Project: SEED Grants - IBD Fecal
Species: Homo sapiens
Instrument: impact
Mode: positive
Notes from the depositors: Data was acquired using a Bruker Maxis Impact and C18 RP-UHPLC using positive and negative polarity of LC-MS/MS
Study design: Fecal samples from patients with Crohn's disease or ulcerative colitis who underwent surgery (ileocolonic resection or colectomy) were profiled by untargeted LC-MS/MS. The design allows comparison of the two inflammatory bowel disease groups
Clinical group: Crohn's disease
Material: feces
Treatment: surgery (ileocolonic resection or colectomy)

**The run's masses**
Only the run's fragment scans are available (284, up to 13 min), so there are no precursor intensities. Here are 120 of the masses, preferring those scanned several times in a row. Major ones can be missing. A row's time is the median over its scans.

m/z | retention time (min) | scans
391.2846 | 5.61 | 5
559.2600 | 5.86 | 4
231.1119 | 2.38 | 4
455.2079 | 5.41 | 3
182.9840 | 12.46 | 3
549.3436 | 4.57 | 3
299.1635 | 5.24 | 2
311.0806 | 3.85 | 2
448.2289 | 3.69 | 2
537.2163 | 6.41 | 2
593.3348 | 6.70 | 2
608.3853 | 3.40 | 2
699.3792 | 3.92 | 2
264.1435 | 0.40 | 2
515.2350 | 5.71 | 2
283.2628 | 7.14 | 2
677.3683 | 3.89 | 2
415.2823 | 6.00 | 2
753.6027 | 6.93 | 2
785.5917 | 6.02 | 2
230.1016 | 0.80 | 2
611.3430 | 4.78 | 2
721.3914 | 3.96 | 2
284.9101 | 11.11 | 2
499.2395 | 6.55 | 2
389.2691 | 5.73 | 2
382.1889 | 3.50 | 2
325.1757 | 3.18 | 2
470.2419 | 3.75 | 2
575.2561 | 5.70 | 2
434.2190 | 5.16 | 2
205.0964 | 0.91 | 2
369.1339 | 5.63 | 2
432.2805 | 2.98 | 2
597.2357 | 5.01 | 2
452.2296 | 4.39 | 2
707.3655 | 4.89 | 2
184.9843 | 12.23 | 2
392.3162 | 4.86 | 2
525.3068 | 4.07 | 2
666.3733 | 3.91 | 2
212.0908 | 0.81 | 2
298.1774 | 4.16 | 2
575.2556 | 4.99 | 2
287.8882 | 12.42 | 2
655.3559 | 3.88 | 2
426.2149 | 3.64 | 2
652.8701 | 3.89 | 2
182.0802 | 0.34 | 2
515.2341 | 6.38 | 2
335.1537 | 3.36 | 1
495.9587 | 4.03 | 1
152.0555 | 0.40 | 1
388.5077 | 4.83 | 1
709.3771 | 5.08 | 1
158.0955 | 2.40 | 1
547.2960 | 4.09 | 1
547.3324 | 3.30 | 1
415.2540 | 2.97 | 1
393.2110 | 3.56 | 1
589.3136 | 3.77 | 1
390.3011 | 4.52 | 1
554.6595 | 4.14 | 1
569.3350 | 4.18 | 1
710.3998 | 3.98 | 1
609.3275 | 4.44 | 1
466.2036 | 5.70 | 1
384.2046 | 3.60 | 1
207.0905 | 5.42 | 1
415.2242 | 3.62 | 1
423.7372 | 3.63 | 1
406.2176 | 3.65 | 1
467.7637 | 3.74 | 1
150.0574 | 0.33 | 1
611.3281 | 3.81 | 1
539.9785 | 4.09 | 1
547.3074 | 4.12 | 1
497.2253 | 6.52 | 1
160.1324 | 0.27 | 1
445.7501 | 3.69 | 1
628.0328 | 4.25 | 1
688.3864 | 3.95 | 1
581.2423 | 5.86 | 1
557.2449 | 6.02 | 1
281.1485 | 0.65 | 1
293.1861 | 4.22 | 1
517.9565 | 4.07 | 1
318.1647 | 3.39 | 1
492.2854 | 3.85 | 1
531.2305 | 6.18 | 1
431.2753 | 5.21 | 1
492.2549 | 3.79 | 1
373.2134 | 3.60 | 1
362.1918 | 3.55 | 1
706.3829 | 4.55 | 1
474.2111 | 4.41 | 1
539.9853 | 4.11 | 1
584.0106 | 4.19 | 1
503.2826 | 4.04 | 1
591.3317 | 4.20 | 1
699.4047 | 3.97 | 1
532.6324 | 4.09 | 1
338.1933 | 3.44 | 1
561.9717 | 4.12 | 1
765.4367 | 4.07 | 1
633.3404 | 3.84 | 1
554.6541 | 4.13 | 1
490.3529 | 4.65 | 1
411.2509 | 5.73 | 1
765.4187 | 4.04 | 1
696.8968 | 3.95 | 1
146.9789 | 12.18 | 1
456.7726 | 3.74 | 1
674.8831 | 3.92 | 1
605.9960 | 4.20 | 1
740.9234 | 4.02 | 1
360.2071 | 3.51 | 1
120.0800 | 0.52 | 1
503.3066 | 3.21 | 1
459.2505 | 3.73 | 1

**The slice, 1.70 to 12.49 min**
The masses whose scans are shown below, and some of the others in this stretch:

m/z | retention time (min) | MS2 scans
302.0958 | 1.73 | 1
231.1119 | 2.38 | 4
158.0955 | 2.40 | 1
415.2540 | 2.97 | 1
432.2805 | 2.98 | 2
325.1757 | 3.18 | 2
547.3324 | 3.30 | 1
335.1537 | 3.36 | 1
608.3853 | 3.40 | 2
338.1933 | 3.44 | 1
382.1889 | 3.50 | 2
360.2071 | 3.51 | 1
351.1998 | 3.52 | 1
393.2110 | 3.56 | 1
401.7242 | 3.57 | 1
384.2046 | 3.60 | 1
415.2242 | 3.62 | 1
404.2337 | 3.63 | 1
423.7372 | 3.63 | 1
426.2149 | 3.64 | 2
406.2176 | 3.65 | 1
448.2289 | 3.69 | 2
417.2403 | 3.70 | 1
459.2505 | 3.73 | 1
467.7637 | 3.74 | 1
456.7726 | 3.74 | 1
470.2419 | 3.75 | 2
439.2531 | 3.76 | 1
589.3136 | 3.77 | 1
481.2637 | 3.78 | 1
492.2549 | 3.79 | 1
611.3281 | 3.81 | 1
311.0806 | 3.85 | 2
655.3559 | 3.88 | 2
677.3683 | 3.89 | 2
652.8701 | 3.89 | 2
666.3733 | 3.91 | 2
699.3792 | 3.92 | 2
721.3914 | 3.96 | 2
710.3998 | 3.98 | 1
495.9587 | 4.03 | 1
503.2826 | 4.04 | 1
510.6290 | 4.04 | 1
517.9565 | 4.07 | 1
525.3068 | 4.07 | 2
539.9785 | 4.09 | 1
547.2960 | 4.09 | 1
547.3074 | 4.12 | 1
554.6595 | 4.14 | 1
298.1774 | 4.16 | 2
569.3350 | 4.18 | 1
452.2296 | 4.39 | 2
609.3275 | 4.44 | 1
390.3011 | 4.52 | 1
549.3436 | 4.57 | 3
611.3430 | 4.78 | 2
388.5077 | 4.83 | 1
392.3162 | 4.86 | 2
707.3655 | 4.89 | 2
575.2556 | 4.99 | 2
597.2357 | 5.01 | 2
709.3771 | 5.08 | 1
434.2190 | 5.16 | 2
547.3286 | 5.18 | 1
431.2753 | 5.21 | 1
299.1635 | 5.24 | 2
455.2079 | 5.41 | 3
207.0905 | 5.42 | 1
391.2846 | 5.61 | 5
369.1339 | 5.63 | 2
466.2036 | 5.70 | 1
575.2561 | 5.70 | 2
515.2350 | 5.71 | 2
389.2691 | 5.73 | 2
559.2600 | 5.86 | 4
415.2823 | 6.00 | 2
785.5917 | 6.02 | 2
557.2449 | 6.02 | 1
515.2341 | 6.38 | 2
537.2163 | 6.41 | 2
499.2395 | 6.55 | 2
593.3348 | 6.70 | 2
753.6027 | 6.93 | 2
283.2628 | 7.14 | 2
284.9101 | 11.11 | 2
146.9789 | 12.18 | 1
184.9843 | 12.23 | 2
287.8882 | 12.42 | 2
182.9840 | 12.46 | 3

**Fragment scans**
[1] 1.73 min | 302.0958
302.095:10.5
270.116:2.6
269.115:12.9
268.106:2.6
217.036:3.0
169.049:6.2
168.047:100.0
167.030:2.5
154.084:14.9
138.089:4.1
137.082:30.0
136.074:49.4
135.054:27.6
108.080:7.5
[M+H]+ of C15H15N3O2S; best candidate, uncertain: Cc1c[nH]c(CSc2nc3ccc(O)cc3[nH]2)c(C)c1=O. Class: Benzimidazoles.
Peaks:
  108.080 C7H10N+
  135.054 C7H7N2O+
  136.074 C8H10NO+
  154.084 C8H12NO2+
  168.047 C8H10NOS+
  302.095 C15H16N3O2S+ (precursor)
Candidates for C15H15N3O2S [M+H]+, with the chance of each:
  0.58 Cc1c[nH]c(CSc2nc3ccc(O)cc3[nH]2)c(C)c1=O
  0.04 COc1ccnc(CSc2nc3c(O)cccc3[nH]2)c1C (in silico)
  0.38 not listed

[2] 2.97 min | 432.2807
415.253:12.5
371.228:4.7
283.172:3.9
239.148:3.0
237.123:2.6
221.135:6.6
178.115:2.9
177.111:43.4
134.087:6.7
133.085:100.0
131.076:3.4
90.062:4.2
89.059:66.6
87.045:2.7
Likely Nonaethylene glycol, OCCOCCOCCOCCOCCOCCOCCOCCOCCO (C18H38O10, [M+NH4]+). Class: Organooxygen compounds.
Peaks:
  89.059 C4H9O2+ (piece *CCOCCO)
  133.085 C6H13O3+ (piece *CCOCCOCCO)
  177.111 C8H17O4+ (piece *CCOCCOCCOCCO)
  221.135 C10H21O5+ (piece *CCOCCOCCOCCOCCO)
  371.228 C16H35O9+ (piece *OCCOCCOCCOCCOCCOCCOCCOCCO)
  415.253 C18H39O10+
Candidates for C18H38O10 [M+NH4]+, with the chance of each:
  0.87 Nonaethylene glycol, OCCOCCOCCOCCOCCOCCOCCOCCOCCO
  0.13 not listed

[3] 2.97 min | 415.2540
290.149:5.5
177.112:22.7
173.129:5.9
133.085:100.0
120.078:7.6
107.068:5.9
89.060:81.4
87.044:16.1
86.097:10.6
Elutes with scan 2, and the two masses fit one molecule, C18H38O10, as [M+NH4]+ there and [M+H]+ here. From this scan alone: Low-mass fragments fit 89.060 C4H9O2+, 87.044 C4H7O2+, 86.097 C5H12N+.

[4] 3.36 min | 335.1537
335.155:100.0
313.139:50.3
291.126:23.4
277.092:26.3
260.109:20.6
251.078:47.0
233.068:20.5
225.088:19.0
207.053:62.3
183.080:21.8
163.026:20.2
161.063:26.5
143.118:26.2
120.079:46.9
Reads as metal adduct ion.

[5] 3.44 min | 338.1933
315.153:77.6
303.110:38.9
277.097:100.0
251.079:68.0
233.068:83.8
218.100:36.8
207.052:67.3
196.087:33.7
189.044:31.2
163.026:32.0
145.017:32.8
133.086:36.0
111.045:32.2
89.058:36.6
Low-mass fragments fit 89.058 C4H9O2+.

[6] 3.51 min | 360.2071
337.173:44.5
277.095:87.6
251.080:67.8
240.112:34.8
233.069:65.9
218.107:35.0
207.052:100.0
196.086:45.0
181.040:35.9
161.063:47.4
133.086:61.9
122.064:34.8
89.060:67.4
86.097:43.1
Low-mass fragments fit 89.060 C4H9O2+, 86.097 C5H12N+.

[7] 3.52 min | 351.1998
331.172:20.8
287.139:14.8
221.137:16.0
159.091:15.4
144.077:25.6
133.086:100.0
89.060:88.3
Tentative formulas, best first: C16H31O8+, score 0.47. Low-mass fragments fit 89.060 C4H9O2+.

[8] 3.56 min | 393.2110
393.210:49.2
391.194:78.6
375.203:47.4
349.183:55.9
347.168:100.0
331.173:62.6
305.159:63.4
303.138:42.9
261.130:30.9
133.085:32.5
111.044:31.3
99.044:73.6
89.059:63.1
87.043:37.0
Tentative formulas, best first: C19H29N4O5+, score 0.21. Losses from the precursor: C2H6O to 347.168. Low-mass fragments fit 89.059 C4H9O2+, 87.043 C4H7O2+.

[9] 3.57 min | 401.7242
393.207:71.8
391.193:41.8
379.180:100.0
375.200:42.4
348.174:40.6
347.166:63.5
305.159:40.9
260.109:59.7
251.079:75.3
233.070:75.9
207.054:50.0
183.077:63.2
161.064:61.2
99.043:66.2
Unknown.

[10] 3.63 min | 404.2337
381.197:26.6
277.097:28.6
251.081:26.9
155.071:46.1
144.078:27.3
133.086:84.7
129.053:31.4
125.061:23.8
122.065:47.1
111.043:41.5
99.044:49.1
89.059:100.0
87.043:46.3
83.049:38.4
Low-mass fragments fit 89.059 C4H9O2+, 87.043 C4H7O2+.

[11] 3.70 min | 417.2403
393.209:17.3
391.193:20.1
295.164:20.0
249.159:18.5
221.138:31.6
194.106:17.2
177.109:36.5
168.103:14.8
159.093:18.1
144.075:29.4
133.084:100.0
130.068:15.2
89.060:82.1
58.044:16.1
Low-mass fragments fit 144.075 C5H10N3O2+, 89.060 C4H9O2+.

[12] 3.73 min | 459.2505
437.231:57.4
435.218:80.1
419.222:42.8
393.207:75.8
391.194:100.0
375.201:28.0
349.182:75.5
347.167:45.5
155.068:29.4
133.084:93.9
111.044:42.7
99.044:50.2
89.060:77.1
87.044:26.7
Low-mass fragments fit 89.060 C4H9O2+, 87.044 C4H7O2+.

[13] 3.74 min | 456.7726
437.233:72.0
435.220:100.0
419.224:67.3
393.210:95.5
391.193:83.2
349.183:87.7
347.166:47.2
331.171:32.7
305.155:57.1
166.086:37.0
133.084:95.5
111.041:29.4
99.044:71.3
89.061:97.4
Not annotated.

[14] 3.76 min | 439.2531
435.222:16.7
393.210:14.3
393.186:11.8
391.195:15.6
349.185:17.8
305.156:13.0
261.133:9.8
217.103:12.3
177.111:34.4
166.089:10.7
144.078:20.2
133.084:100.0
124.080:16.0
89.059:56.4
Losses from the precursor: C2H6O to 393.210. Low-mass fragments fit 89.059 C4H9O2+.

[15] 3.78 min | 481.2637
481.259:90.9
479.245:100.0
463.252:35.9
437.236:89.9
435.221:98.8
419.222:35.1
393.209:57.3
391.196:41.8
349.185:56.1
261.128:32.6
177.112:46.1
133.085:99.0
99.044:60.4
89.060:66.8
Losses from the precursor: H2O to 463.252, C2H6O to 435.221. Low-mass fragments fit 89.060 C4H9O2+.

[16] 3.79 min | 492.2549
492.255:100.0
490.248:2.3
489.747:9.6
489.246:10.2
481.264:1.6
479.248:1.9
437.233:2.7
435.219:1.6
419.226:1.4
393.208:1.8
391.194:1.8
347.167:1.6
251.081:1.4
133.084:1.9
Unknown.

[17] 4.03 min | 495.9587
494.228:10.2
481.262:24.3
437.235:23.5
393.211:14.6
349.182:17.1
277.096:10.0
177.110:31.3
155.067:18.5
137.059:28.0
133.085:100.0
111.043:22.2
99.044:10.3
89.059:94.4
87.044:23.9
Low-mass fragments fit 99.044 C5H7O2+, 89.059 C4H9O2+, 87.044 C4H7O2+.

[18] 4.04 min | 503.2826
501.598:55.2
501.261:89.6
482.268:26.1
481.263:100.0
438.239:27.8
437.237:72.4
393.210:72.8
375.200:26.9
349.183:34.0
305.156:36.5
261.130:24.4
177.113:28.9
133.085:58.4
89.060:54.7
Low-mass fragments fit 89.060 C4H9O2+.

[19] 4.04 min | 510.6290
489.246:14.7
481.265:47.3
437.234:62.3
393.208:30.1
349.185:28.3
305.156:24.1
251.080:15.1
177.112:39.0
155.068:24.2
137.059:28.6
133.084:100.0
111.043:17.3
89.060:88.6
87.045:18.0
Low-mass fragments fit 89.060 C4H9O2+.

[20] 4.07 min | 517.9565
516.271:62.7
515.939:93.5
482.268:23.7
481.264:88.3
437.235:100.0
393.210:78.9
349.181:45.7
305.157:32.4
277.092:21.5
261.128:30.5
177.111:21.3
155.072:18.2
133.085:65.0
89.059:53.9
Low-mass fragments fit 89.059 C4H9O2+.

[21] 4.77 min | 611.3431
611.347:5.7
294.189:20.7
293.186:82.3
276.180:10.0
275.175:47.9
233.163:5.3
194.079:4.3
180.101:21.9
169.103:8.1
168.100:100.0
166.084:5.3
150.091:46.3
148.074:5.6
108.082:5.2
Tentative composition C33H47N4O7+. Class: Tetrapyrroles and derivatives.
Peaks:
  108.082 C7H10N+
  148.074 C9H10NO+
  150.091 C9H12NO+
  168.100 C9H14NO2+
  180.101 C10H14NO2+
  194.079 C10H12NO3+
  233.163 C14H21N2O+
  275.175 C16H23N2O2+
  611.347 C33H47N4O7+ (precursor)

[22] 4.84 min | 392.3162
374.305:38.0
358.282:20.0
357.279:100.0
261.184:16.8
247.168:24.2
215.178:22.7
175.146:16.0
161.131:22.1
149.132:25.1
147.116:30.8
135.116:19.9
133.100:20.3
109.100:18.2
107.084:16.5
Tentatively CC(CCC(=O)O)C1CCC2C3C(O)CC4CC(N)CCC4(C)C3CCC12C or a related isomer (C24H41NO3, [M+H]+). Class: Steroids and steroid derivatives.
Peaks:
  107.084 C8H11+
  109.100 C8H13+
  133.100 C10H13+
  135.116 C10H15+
  147.116 C11H15+
  149.132 C11H17+
  161.131 C12H17+
  175.146 C13H19+
  215.178 C16H23+
  247.168 C16H23O2+
  261.184 C17H25O2+
  357.279 C24H37O2+
  374.305 C24H40NO2+
Candidates for C24H41NO3 [M+H]+, with the chance of each:
  0.12 CC(CCC(=O)O)C1CCC2C3C(O)CC4CC(N)CCC4(C)C3CCC12C
  0.08 CC(CCC(=O)O)C1CCC2C3CCC4CC(N)CCC4(C)C3CC(O)C12C
  0.80 not listed

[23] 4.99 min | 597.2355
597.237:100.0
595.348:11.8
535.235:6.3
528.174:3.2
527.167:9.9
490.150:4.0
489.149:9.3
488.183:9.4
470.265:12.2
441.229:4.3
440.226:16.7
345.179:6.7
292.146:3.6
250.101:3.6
Composition C33H35FN2NaO6+; not identified further. Class: Pyrroles. Another ion of the same compound would help confirm this.
Peaks:
  250.101 C17H13FN+
  535.235 C32H33FN2NaO3+
  597.237 C33H35FN2NaO6+ (precursor)

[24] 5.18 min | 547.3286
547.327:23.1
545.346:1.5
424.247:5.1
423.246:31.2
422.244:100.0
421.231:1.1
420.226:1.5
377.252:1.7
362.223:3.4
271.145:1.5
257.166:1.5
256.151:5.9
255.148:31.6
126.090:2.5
C32H43N4O4+; most likely C32H42N4O4 as [M+H]+. No structure assigned. Class: Tetrapyrroles and derivatives.
Peaks:
  255.148 C16H19N2O+
  547.327 C32H43N4O4+ (precursor)

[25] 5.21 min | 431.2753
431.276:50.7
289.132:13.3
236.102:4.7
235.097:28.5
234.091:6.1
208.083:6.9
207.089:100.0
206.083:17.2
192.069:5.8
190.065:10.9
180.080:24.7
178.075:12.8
Tentative composition C24H40NaO5+. A better scan would help confirm this. Much of the strong signal is not assigned to this ion.

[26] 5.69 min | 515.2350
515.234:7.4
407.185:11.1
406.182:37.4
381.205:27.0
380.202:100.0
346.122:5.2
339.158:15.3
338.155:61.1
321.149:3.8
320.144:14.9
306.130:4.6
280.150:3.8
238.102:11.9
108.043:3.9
C31H32FN2O4+; most likely C31H31FN2O4 as [M+H]+. No structure assigned.
Peaks:
  238.102 C16H13FN+
  338.155 C21H21FNO2+
  346.122 C22H17FNO2+
  515.234 C31H32FN2O4+ (precursor)
Candidates for C31H31FN2O4 [M+H]+, with the chance of each:
  0.16 CC(C)c1c(C(=O)Nc2ccc(O)cc2)c(-c2ccccc2)c(-c2ccc(F)cc2)n1CCCCC(=O)O (in silico)
  0.84 not listed

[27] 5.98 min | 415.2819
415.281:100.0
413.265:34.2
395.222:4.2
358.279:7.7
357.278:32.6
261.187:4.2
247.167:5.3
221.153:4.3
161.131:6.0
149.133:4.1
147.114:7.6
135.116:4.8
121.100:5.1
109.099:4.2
Composition C24H40NaO4+; not identified further. Class: Steroids and steroid derivatives.
Peaks:
  121.100 C9H13+
  135.116 C10H15+
  149.133 C11H17+
  161.131 C12H17+
  221.153 C14H21O2+
  357.278 C24H37O2+
  415.281 C24H40NaO4+ (precursor)

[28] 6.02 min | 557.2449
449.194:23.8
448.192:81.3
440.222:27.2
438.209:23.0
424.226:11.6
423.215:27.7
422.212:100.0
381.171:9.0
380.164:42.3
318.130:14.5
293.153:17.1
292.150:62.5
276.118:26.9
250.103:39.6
Tentatively O-Hydroxyatorvastatin lactone, CC(C)c1c(C(=O)Nc2ccccc2O)c(-c2ccccc2)c(-c2ccc(F)cc2)n1CCC1CC(O)CC(=O)O1 or a related isomer (C33H33FN2O5, [M+H]+). Class: Pyrroles.
Peaks:
  250.103 C17H13FN+
  276.118 C19H15FN+
  292.150 C20H19FN+
  318.130 C17H20NO5+
Candidates for C33H33FN2O5 [M+H]+, with the chance of each:
  0.14 O-Hydroxyatorvastatin lactone, CC(C)c1c(C(=O)Nc2ccccc2O)c(-c2ccccc2)c(-c2ccc(F)cc2)n1CCC1CC(O)CC(=O)O1
  0.09 P-Hydroxyatorvastatin lactone, CC(C)c1c(C(=O)Nc2ccc(O)cc2)c(-c2ccccc2)c(-c2ccc(F)cc2)n1CCC1CC(O)CC(=O)O1
  0.77 not listed

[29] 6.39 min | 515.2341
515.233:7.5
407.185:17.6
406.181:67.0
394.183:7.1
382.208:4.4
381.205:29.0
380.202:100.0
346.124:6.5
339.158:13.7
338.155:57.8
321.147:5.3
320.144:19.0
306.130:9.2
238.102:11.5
C31H32FN2O4+; most likely C31H31FN2O4 as [M+H]+. No structure assigned.
Peaks:
  238.102 C16H13FN+
  320.144 C21H19FNO+
  346.124 C22H17FNO2+
  515.233 C31H32FN2O4+ (precursor)
Candidates for C31H31FN2O4 [M+H]+, with the chance of each:
  0.16 CC(C)c1c(C(=O)Nc2ccc(O)cc2)c(-c2ccccc2)c(-c2ccc(F)cc2)n1CCCCC(=O)O (in silico)
  0.84 not listed

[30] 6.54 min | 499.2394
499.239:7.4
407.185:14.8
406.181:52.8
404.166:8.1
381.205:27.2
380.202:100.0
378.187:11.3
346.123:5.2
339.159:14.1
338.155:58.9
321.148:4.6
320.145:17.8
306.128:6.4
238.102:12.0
[M+H]+ of C31H31FN2O3; best candidate, uncertain: CC(C)c1c(C(=O)Nc2ccccc2)c(-c2ccccc2)c(-c2ccc(F)cc2)n1CCCCC(=O)O. Class: Pyrroles. A better scan would help confirm this.
Peaks:
  238.102 C16H13FN+
  320.145 C21H19FNO+
  338.155 C21H21FNO2+
  346.123 C22H17FNO2+
  378.187 C24H25FNO2+
  380.202 C24H27FNO2+
  499.239 C31H32FN2O3+ (precursor)
Candidates for C31H31FN2O3 [M+H]+, with the chance of each:
  0.68 CC(C)c1c(C(=O)Nc2ccccc2)c(-c2ccccc2)c(-c2ccc(F)cc2)n1CCCCC(=O)O
  0.32 not listed

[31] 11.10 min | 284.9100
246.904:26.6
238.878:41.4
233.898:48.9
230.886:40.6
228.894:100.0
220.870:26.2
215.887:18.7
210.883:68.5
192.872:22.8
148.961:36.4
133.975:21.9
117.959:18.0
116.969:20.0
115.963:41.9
Reads as inorganic or metal-containing ion.

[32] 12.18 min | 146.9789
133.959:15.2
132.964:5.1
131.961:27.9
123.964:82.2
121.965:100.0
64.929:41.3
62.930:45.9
Reads as inorganic or metal-containing ion.

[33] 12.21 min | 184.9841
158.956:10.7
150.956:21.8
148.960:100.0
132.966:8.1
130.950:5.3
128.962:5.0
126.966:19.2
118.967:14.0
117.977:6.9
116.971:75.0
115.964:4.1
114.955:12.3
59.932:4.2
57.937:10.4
Reads as inorganic or metal-containing ion.

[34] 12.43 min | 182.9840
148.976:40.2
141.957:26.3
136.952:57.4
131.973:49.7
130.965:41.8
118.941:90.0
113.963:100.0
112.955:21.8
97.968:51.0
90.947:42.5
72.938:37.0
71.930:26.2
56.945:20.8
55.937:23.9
Reads as inorganic or metal-containing ion.

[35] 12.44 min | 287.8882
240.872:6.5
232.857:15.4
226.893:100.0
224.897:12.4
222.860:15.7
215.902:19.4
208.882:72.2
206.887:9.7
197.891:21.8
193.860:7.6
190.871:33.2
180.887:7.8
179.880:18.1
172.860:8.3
Reads as inorganic or metal-containing ion.

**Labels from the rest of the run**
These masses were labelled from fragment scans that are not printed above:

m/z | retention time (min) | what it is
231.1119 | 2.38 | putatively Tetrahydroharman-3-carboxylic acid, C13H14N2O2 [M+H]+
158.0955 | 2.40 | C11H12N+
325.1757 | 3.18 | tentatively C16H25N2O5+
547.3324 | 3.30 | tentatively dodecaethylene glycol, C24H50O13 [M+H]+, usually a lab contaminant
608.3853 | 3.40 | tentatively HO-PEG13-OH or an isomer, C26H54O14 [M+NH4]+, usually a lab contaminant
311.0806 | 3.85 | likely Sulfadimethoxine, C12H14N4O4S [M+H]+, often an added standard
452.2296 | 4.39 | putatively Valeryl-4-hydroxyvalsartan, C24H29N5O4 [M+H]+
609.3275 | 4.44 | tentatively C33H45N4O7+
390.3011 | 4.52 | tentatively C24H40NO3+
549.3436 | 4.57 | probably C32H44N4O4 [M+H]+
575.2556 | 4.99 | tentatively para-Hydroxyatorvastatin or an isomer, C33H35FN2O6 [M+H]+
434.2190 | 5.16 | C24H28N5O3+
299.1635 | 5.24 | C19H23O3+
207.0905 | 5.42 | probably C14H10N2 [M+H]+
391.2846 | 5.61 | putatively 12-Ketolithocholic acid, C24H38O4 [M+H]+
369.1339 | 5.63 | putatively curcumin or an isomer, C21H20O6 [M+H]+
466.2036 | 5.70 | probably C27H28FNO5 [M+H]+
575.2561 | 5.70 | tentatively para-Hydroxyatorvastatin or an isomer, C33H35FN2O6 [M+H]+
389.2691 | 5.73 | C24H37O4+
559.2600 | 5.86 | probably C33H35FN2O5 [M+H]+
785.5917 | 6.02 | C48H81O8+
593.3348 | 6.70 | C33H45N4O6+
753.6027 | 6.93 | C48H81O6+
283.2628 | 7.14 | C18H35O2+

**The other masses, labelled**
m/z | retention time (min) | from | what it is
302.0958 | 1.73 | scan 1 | tentatively Cc1c[nH]c(CSc2nc3ccc(O)cc3[nH]2)c(C)c1=O, C15H15N3O2S [M+H]+
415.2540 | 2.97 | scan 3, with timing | probably [M+H]+ of the molecule that gives 432.2805 (likely Nonaethylene glycol), usually a lab contaminant
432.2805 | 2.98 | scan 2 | likely Nonaethylene glycol, C18H38O10 [M+NH4]+, usually a lab contaminant
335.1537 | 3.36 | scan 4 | probably a metal adduct ion
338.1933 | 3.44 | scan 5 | unknown
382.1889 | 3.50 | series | likely an ethoxylated polymer, one of a series 44.026 Da apart in neutral mass
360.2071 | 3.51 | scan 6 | unknown
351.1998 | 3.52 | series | likely an ethoxylated polymer, one of a series 44.026 Da apart in neutral mass
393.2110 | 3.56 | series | likely an ethoxylated polymer, one of a series 44.026 Da apart in neutral mass
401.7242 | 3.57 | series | likely an ethoxylated polymer, one of a series 44.026 Da apart in neutral mass
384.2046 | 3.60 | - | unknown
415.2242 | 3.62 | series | likely an ethoxylated polymer, one of a series 44.026 Da apart in neutral mass
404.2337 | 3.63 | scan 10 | unknown
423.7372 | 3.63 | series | likely an ethoxylated polymer, one of a series 44.026 Da apart in neutral mass
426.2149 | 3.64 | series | likely an ethoxylated polymer, one of a series 44.026 Da apart in neutral mass
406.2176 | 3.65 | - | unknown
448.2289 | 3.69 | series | likely an ethoxylated polymer, one of a series 44.026 Da apart in neutral mass
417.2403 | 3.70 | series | likely an ethoxylated polymer, one of a series 44.026 Da apart in neutral mass
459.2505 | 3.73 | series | likely an ethoxylated polymer, one of a series 44.026 Da apart in neutral mass
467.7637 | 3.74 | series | likely an ethoxylated polymer, one of a series 44.026 Da apart in neutral mass
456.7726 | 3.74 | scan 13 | unknown
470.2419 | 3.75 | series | likely an ethoxylated polymer, one of a series 44.026 Da apart in neutral mass
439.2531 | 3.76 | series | likely an ethoxylated polymer, one of a series 44.026 Da apart in neutral mass
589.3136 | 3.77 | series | likely an ethoxylated polymer, one of a series 44.026 Da apart in neutral mass
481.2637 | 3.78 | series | likely an ethoxylated polymer, one of a series 44.026 Da apart in neutral mass
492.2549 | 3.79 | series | likely an ethoxylated polymer, one of a series 44.026 Da apart in neutral mass
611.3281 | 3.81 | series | likely an ethoxylated polymer, one of a series 44.026 Da apart in neutral mass
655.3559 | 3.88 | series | likely an ethoxylated polymer, one of a series 44.026 Da apart in neutral mass
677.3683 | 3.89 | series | likely an ethoxylated polymer, one of a series 44.026 Da apart in neutral mass
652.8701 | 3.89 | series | likely an ethoxylated polymer, one of a series 44.026 Da apart in neutral mass
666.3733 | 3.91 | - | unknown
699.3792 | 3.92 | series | likely an ethoxylated polymer, one of a series 44.026 Da apart in neutral mass
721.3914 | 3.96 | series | likely an ethoxylated polymer, one of a series 44.026 Da apart in neutral mass
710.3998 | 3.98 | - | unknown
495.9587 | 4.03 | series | likely an ethoxylated polymer, one of a series 44.026 Da apart in neutral mass
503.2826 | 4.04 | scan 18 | unknown
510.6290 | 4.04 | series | likely an ethoxylated polymer, one of a series 44.026 Da apart in neutral mass
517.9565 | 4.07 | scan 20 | unknown
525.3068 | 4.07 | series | likely an ethoxylated polymer, one of a series 44.026 Da apart in neutral mass
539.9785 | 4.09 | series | likely an ethoxylated polymer, one of a series 44.026 Da apart in neutral mass
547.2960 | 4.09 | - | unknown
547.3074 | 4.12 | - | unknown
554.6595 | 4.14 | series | likely an ethoxylated polymer, one of a series 44.026 Da apart in neutral mass
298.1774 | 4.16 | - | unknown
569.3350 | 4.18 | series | likely an ethoxylated polymer, one of a series 44.026 Da apart in neutral mass
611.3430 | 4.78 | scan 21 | tentatively C33H47N4O7+
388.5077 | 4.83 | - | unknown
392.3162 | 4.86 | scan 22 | tentatively CC(CCC(=O)O)C1CCC2C3C(O)CC4CC(N)CCC4(C)C3CCC12C or an isomer, C24H41NO3 [M+H]+
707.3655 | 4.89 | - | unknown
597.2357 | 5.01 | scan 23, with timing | probably [M+Na]+ of the molecule that gives 575.2556 (tentatively para-Hydroxyatorvastatin or an isomer)
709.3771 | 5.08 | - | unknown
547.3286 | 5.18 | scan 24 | probably C32H42N4O4 [M+H]+
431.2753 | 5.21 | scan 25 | tentatively C24H40NaO5+ (the spectrum may be mixed)
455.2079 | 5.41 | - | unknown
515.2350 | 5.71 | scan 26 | probably C31H31FN2O4 [M+H]+
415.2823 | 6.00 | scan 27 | C24H40NaO4+
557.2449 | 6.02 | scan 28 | tentatively O-Hydroxyatorvastatin lactone or an isomer, C33H33FN2O5 [M+H]+
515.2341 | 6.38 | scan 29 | probably C31H31FN2O4 [M+H]+
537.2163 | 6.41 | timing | probably [M+Na]+ of the molecule that gives 515.2341 (C31H31FN2O4)
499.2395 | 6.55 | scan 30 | tentatively CC(C)c1c(C(=O)Nc2ccccc2)c(-c2ccccc2)c(-c2ccc(F)cc2)n1CCCCC(=O)O, C31H31FN2O3 [M+H]+
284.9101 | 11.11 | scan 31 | probably an inorganic or metal-containing ion
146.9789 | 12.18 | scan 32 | probably an inorganic or metal-containing ion
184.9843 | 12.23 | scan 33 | probably an inorganic or metal-containing ion
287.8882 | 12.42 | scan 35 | probably an inorganic or metal-containing ion
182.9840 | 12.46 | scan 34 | probably an inorganic or metal-containing ion

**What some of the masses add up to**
- At 2.98 min, 2 masses probably come from one molecule, likely Nonaethylene glycol (C18H38O10), usually a lab contaminant: 432.2805 [M+NH4]+ and 415.2540 [M+H]+.
- At 4.99 min, 2 masses probably come from one molecule, tentatively para-Hydroxyatorvastatin or an isomer (C33H35FN2O6): 575.2556 [M+H]+ and 597.2357 [M+Na]+.
- At 6.38 min, 2 masses probably come from one molecule, C31H31FN2O4: 515.2341 [M+H]+ and 537.2163 [M+Na]+.